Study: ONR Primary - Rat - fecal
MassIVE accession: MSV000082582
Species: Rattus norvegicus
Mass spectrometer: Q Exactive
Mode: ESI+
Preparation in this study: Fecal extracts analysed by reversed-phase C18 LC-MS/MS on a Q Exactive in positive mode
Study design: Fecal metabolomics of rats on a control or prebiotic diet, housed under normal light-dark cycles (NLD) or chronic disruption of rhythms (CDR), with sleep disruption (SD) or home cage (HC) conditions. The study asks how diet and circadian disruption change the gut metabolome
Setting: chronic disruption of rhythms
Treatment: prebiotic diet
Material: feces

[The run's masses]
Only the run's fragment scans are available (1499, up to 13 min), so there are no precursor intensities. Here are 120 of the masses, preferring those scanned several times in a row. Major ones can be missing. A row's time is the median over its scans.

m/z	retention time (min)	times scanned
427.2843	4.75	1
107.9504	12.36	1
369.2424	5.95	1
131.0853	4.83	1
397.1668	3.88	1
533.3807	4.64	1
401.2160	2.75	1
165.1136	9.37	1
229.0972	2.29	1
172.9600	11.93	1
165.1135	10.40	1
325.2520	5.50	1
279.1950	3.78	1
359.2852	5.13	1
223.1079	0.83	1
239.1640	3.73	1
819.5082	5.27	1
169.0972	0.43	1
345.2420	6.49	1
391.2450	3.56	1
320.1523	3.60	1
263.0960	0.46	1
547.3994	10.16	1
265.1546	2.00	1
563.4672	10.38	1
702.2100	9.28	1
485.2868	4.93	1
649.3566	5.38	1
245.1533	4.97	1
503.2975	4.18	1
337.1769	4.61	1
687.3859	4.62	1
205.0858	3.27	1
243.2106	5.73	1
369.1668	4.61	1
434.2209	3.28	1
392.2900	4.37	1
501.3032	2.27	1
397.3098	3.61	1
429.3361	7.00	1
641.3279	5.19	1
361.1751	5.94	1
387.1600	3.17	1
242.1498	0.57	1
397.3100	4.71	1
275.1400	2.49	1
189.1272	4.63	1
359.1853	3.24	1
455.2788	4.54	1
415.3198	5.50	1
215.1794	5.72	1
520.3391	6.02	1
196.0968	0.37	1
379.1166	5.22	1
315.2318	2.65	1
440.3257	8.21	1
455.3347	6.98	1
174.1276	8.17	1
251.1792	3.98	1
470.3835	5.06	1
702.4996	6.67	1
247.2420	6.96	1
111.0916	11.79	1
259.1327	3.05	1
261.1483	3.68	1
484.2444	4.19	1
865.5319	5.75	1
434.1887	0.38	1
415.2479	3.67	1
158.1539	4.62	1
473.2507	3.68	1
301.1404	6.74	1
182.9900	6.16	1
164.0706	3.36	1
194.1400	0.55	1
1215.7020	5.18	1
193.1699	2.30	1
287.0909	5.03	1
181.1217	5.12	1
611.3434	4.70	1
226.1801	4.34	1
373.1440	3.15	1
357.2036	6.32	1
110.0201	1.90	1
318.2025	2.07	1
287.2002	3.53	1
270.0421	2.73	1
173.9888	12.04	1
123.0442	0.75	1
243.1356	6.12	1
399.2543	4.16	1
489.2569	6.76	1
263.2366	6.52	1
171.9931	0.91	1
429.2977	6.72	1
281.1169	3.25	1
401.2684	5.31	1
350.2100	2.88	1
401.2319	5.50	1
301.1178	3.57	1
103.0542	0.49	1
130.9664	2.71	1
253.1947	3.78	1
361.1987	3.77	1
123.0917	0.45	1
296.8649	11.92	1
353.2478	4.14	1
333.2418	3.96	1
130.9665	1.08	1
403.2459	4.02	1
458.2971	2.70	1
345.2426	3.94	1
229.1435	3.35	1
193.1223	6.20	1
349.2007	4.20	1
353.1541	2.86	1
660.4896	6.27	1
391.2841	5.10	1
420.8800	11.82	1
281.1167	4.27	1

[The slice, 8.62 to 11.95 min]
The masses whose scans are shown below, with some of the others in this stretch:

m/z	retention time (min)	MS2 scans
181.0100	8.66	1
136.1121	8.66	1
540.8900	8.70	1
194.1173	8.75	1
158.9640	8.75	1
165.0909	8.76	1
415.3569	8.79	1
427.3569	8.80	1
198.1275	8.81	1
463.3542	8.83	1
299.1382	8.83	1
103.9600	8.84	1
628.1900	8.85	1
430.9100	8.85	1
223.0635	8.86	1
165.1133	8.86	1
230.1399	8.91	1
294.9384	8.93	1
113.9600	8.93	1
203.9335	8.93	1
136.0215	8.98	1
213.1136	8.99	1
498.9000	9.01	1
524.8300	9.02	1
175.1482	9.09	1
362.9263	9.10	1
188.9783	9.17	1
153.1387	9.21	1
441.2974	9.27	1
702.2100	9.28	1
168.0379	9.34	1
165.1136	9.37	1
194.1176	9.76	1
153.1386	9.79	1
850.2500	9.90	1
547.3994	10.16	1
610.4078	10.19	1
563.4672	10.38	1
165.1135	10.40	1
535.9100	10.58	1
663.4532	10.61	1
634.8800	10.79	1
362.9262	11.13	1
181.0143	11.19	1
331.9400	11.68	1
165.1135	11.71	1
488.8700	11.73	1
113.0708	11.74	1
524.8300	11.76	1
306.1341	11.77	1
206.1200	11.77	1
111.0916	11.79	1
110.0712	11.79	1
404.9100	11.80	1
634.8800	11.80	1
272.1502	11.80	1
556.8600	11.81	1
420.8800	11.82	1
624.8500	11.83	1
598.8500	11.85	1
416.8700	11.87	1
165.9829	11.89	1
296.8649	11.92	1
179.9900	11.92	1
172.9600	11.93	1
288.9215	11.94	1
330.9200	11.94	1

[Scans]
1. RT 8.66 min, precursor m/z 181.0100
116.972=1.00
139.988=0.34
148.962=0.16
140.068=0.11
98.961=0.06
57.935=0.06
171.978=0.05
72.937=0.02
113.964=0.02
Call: Reads as inorganic or metal-containing ion. Confidence 0.80.

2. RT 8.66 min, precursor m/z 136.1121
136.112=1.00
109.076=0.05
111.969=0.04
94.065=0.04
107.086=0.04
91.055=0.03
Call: The ion is C9H14N+. Confidence 0.94. Likely class: Benzene and substituted derivatives.
Peak formulas, by exact mass: m/z 91.055 C7H7+; m/z 94.065 C6H8N+; m/z 107.086 C8H11+; m/z 136.112 C9H14N+ (precursor)

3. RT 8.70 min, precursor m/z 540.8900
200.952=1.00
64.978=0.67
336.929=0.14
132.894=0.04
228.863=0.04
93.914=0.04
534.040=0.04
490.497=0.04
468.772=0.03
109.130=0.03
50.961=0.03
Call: Reads as inorganic or metal-containing ion. Confidence 0.80.

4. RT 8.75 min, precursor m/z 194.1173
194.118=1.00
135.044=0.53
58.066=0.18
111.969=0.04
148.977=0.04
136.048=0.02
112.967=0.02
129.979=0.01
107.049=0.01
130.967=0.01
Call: [M]+ of C11H16NO2; a weak lead is (4-carboxyphenyl)methyl-trimethylazanium, C[N+](C)(C)Cc1ccc(C(=O)O)cc1 or something close to it. Confidence 0.52.
Chance of each structure for C11H16NO2 [M]+: (4-carboxyphenyl)methyl-trimethylazanium, C[N+](C)(C)Cc1ccc(C(=O)O)cc1 0.35; (3-carboxyphenyl)methyl-trimethylazanium, C[N+](C)(C)Cc1cccc(C(=O)O)c1 0.06; something else 0.59
Peak formulas, by exact mass: m/z 58.066 C3H8N+; m/z 135.044 C8H7O2+; m/z 194.118 C11H16NO2+ (precursor)

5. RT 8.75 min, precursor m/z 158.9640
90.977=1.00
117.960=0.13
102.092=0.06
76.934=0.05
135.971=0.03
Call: Reads as salt cluster ion. Confidence 0.80.

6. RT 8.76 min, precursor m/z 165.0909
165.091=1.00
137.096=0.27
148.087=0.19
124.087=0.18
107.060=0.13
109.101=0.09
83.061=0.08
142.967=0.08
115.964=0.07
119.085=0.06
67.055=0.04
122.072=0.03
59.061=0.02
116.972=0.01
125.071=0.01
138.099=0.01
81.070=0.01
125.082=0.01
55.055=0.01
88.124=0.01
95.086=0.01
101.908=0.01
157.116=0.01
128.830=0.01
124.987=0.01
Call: [M+H]+ of C10H12O2; best candidate, uncertain: Duroquinone, CC1=C(C)C(=O)C(C)=C(C)C1=O.

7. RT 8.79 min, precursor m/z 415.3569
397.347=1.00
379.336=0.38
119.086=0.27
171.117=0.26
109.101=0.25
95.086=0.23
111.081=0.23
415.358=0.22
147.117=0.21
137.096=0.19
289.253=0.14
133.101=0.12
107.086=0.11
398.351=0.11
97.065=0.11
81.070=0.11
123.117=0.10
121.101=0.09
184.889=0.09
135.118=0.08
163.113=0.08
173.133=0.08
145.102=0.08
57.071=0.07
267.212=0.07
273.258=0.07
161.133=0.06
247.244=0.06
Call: Ion C28H47O2+, likely [M+H]+ of C28H46O2; structure open. Confidence 0.88. Likely class: Steroids and steroid derivatives.
Peak formulas, by exact mass: m/z 57.071 C4H9+; m/z 81.070 C6H9+; m/z 95.086 C7H11+; m/z 97.065 C6H9O+; m/z 107.086 C8H11+; m/z 109.101 C8H13+; m/z 111.081 C7H11O+; m/z 119.086 C9H11+; m/z 121.101 C9H13+; m/z 123.117 C9H15+; m/z 133.101 C10H13+; m/z 135.118 C10H15+; m/z 137.096 C9H13O+; m/z 145.102 C11H13+; m/z 147.117 C11H15+; m/z 161.133 C12H17+; m/z 163.113 C11H15O+; m/z 171.117 C13H15+; m/z 173.133 C13H17+; m/z 273.258 C20H33+; m/z 289.253 C20H33O+; m/z 379.336 C28H43+; m/z 397.347 C28H45O+; m/z 415.358 C28H47O2+ (precursor)

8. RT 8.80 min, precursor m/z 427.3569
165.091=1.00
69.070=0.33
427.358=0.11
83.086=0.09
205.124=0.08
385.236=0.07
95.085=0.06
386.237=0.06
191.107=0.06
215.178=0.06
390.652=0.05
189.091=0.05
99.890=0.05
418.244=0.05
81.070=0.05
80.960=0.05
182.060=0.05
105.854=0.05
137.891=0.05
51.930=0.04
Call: [M+H]+ of C29H46O2; a weak lead is CC(C)=CCCC(C)=CCCC(C)CCCC1(C)CCc2c(C)c(O)c(C)c(C)c2O1 or something close to it. Confidence 0.51. Likely class: Prenol lipids.
Chance of each structure for C29H46O2 [M+H]+: CC(C)=CCCC(C)=CCCC(C)CCCC1(C)CCc2c(C)c(O)c(C)c(C)c2O1 0.28; something else 0.72
Peak formulas, by exact mass: m/z 69.070 C5H9+; m/z 81.070 C6H9+; m/z 83.086 C6H11+; m/z 95.085 C7H11+; m/z 165.091 C10H13O2+; m/z 189.091 C12H13O2+; m/z 191.107 C12H15O2+; m/z 427.358 C29H47O2+ (precursor)

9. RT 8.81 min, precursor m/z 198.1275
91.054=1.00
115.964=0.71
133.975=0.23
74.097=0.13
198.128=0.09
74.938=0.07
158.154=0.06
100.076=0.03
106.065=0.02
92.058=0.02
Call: The ion is C14H16N+.

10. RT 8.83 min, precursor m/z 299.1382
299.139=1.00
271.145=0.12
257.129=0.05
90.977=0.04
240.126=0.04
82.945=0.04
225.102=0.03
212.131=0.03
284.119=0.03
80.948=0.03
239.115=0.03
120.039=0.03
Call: Tentative composition C17H19N2O3+. A better scan would help confirm this. Confidence 0.69.
Peak formulas, by exact mass: m/z 212.131 C14H16N2+•; m/z 225.102 C14H13N2O+; m/z 240.126 C15H16N2O+•; m/z 257.129 C15H17N2O2+; m/z 271.145 C16H19N2O2+; m/z 299.139 C17H19N2O3+ (precursor)

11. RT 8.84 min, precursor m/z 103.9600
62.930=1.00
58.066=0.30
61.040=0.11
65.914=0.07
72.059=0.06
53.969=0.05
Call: Reads as inorganic or metal-containing ion. Confidence 0.80.

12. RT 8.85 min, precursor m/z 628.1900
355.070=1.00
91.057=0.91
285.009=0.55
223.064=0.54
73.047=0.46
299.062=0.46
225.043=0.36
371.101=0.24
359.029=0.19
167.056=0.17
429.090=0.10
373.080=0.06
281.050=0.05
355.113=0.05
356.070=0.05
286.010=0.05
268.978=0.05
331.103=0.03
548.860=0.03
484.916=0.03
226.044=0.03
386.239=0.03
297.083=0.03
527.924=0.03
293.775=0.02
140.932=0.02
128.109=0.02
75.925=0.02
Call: Reads as siloxane background ion. Confidence 0.95.

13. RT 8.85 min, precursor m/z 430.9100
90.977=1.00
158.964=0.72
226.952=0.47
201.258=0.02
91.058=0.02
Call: Reads as salt cluster ion. Confidence 0.80.

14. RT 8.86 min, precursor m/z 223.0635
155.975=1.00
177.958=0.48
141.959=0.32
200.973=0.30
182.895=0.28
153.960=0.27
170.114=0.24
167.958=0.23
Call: Reads as inorganic or metal-containing ion. Confidence 0.80.

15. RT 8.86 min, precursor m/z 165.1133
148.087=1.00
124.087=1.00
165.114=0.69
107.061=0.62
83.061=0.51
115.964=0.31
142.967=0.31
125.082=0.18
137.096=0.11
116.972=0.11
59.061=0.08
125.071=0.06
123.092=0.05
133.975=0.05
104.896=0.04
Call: The ion is C8H13N4+. Confidence 1.00.
Peak formulas, by exact mass: m/z 59.061 C2H7N2+; m/z 83.061 C4H7N2+; m/z 107.061 C6H7N2+; m/z 123.092 C7H11N2+; m/z 124.087 C6H10N3+; m/z 125.082 C5H9N4+; m/z 148.087 C8H10N3+; m/z 165.114 C8H13N4+ (precursor)

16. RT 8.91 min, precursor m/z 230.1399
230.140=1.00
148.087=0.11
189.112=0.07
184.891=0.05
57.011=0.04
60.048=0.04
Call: The ion is C12H16N5+. A better scan would help confirm this.

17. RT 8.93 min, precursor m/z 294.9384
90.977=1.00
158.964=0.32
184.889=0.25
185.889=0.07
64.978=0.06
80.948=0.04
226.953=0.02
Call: Reads as salt cluster ion. Confidence 0.80.

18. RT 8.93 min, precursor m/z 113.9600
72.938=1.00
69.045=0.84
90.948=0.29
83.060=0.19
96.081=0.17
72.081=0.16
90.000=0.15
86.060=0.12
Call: Reads as inorganic or metal-containing ion. A better scan would help confirm this. Confidence 0.76.

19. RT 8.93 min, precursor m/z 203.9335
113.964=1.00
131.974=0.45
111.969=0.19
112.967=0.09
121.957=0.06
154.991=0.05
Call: Reads as inorganic or metal-containing ion. Confidence 0.80.

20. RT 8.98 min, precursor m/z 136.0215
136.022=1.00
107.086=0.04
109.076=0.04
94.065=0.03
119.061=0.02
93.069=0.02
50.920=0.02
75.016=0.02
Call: Tentative composition C7H6NS+. A better scan would help confirm this.

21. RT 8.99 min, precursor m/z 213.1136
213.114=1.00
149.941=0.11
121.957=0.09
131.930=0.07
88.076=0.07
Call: Tentative composition C12H13N4+. Another ion of the same compound would help confirm this.

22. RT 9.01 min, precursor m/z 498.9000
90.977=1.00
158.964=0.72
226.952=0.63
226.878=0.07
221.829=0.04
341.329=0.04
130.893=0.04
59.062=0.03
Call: Reads as salt cluster ion. Confidence 0.96.

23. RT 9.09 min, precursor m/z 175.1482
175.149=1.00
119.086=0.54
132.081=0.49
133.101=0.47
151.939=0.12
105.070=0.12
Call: The ion is C13H19+. Confidence 0.98.
Peak formulas, by exact mass: m/z 105.070 C8H9+; m/z 119.086 C9H11+; m/z 133.101 C10H13+; m/z 175.149 C13H19+ (precursor)

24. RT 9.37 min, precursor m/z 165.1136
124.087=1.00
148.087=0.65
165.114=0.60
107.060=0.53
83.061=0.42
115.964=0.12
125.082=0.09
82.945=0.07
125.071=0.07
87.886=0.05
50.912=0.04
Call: The ion is C8H13N4+. Confidence 1.00.
Peak formulas, by exact mass: m/z 83.061 C4H7N2+; m/z 107.060 C6H7N2+; m/z 124.087 C6H10N3+; m/z 125.082 C5H9N4+; m/z 148.087 C8H10N3+; m/z 165.114 C8H13N4+ (precursor)

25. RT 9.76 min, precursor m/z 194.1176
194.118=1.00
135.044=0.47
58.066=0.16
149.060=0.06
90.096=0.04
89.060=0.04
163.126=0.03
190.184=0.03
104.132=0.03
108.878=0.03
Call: Ion C11H16NO2+, likely [M+H]+ of C11H15NO2; structure open. Confidence 0.93.
Chance of each structure for C11H15NO2 [M+H]+: 1,3-Benzodioxolylbutanamine, CCC(N)Cc1ccc2c(c1)OCO2 0.09; CNC(C)Cc1cccc(C(=O)O)c1 (in silico) 0.05; 3-[[ethyl(methyl)amino]methyl]benzoic acid, CCN(C)Cc1cccc(C(=O)O)c1 0.03; something else 0.83
Peak formulas, by exact mass: m/z 58.066 C3H8N+; m/z 135.044 C8H7O2+; m/z 149.060 C9H9O2+; m/z 194.118 C11H16NO2+ (precursor)

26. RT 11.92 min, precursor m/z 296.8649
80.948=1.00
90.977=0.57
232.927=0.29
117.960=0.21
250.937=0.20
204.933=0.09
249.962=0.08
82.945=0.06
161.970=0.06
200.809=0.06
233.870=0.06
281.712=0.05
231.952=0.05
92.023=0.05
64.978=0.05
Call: Reads as inorganic or metal-containing ion. Confidence 0.80.

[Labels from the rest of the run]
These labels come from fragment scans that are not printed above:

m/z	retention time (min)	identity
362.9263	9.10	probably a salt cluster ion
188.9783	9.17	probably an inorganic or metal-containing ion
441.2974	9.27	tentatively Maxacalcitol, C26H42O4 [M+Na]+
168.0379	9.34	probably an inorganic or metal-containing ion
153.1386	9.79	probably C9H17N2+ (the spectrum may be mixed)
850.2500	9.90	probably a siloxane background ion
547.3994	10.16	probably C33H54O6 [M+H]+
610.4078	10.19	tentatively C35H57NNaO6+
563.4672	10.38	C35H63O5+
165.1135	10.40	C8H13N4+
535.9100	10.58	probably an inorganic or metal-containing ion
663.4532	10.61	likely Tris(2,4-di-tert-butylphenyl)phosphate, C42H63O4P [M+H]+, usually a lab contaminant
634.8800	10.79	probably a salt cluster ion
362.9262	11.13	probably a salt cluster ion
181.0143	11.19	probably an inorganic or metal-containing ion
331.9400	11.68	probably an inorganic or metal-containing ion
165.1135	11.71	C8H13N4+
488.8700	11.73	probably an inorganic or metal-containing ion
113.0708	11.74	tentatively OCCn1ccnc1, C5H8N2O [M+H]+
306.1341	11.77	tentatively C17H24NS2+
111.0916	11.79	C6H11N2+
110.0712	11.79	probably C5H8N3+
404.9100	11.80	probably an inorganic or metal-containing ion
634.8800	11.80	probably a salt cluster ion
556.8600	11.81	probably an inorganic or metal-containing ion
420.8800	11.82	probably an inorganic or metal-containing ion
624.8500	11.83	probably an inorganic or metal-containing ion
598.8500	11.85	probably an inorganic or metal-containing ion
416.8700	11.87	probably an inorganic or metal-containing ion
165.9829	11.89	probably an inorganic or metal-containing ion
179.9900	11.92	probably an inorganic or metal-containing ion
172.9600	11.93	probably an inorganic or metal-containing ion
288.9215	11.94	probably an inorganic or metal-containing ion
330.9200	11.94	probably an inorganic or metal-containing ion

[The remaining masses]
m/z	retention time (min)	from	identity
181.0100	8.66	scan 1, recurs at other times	probably an inorganic or metal-containing ion (perhaps background, or a peak's tail)
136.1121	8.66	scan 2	C9H14N+
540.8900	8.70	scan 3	probably an inorganic or metal-containing ion
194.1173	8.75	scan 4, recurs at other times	tentatively (4-carboxyphenyl)methyl-trimethylazanium or an isomer, C11H16NO2 [M]+, usually a lab contaminant (perhaps background, or a peak's tail)
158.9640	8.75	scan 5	probably a salt cluster ion
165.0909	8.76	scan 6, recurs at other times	tentatively Duroquinone, C10H12O2 [M+H]+ (perhaps background, or a peak's tail)
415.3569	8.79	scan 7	probably C28H46O2 [M+H]+
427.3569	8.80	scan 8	tentatively CC(C)=CCCC(C)=CCCC(C)CCCC1(C)CCc2c(C)c(O)c(C)c(C)c2O1 or an isomer, C29H46O2 [M+H]+
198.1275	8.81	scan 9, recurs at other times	probably C14H16N+ (perhaps background, or a peak's tail)
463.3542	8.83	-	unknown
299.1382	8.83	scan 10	tentatively C17H19N2O3+
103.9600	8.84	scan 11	probably an inorganic or metal-containing ion
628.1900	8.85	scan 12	probably a siloxane background ion
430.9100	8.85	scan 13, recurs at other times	probably a salt cluster ion (perhaps background, or a peak's tail)
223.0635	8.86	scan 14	probably an inorganic or metal-containing ion
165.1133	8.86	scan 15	C8H13N4+
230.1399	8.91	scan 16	probably C12H16N5+
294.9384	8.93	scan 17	probably a salt cluster ion
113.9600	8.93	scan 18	probably an inorganic or metal-containing ion
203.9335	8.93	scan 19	probably an inorganic or metal-containing ion
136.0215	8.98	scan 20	tentatively C7H6NS+
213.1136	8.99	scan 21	tentatively C12H13N4+
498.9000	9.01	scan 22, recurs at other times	probably a salt cluster ion (perhaps background, or a peak's tail)
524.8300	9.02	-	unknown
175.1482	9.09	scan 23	C13H19+
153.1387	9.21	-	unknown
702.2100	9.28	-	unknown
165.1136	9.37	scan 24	C8H13N4+
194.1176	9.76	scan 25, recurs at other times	probably C11H15NO2 [M+H]+ (perhaps background, or a peak's tail)
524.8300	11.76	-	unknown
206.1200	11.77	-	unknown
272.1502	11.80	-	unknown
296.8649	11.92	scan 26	probably an inorganic or metal-containing ion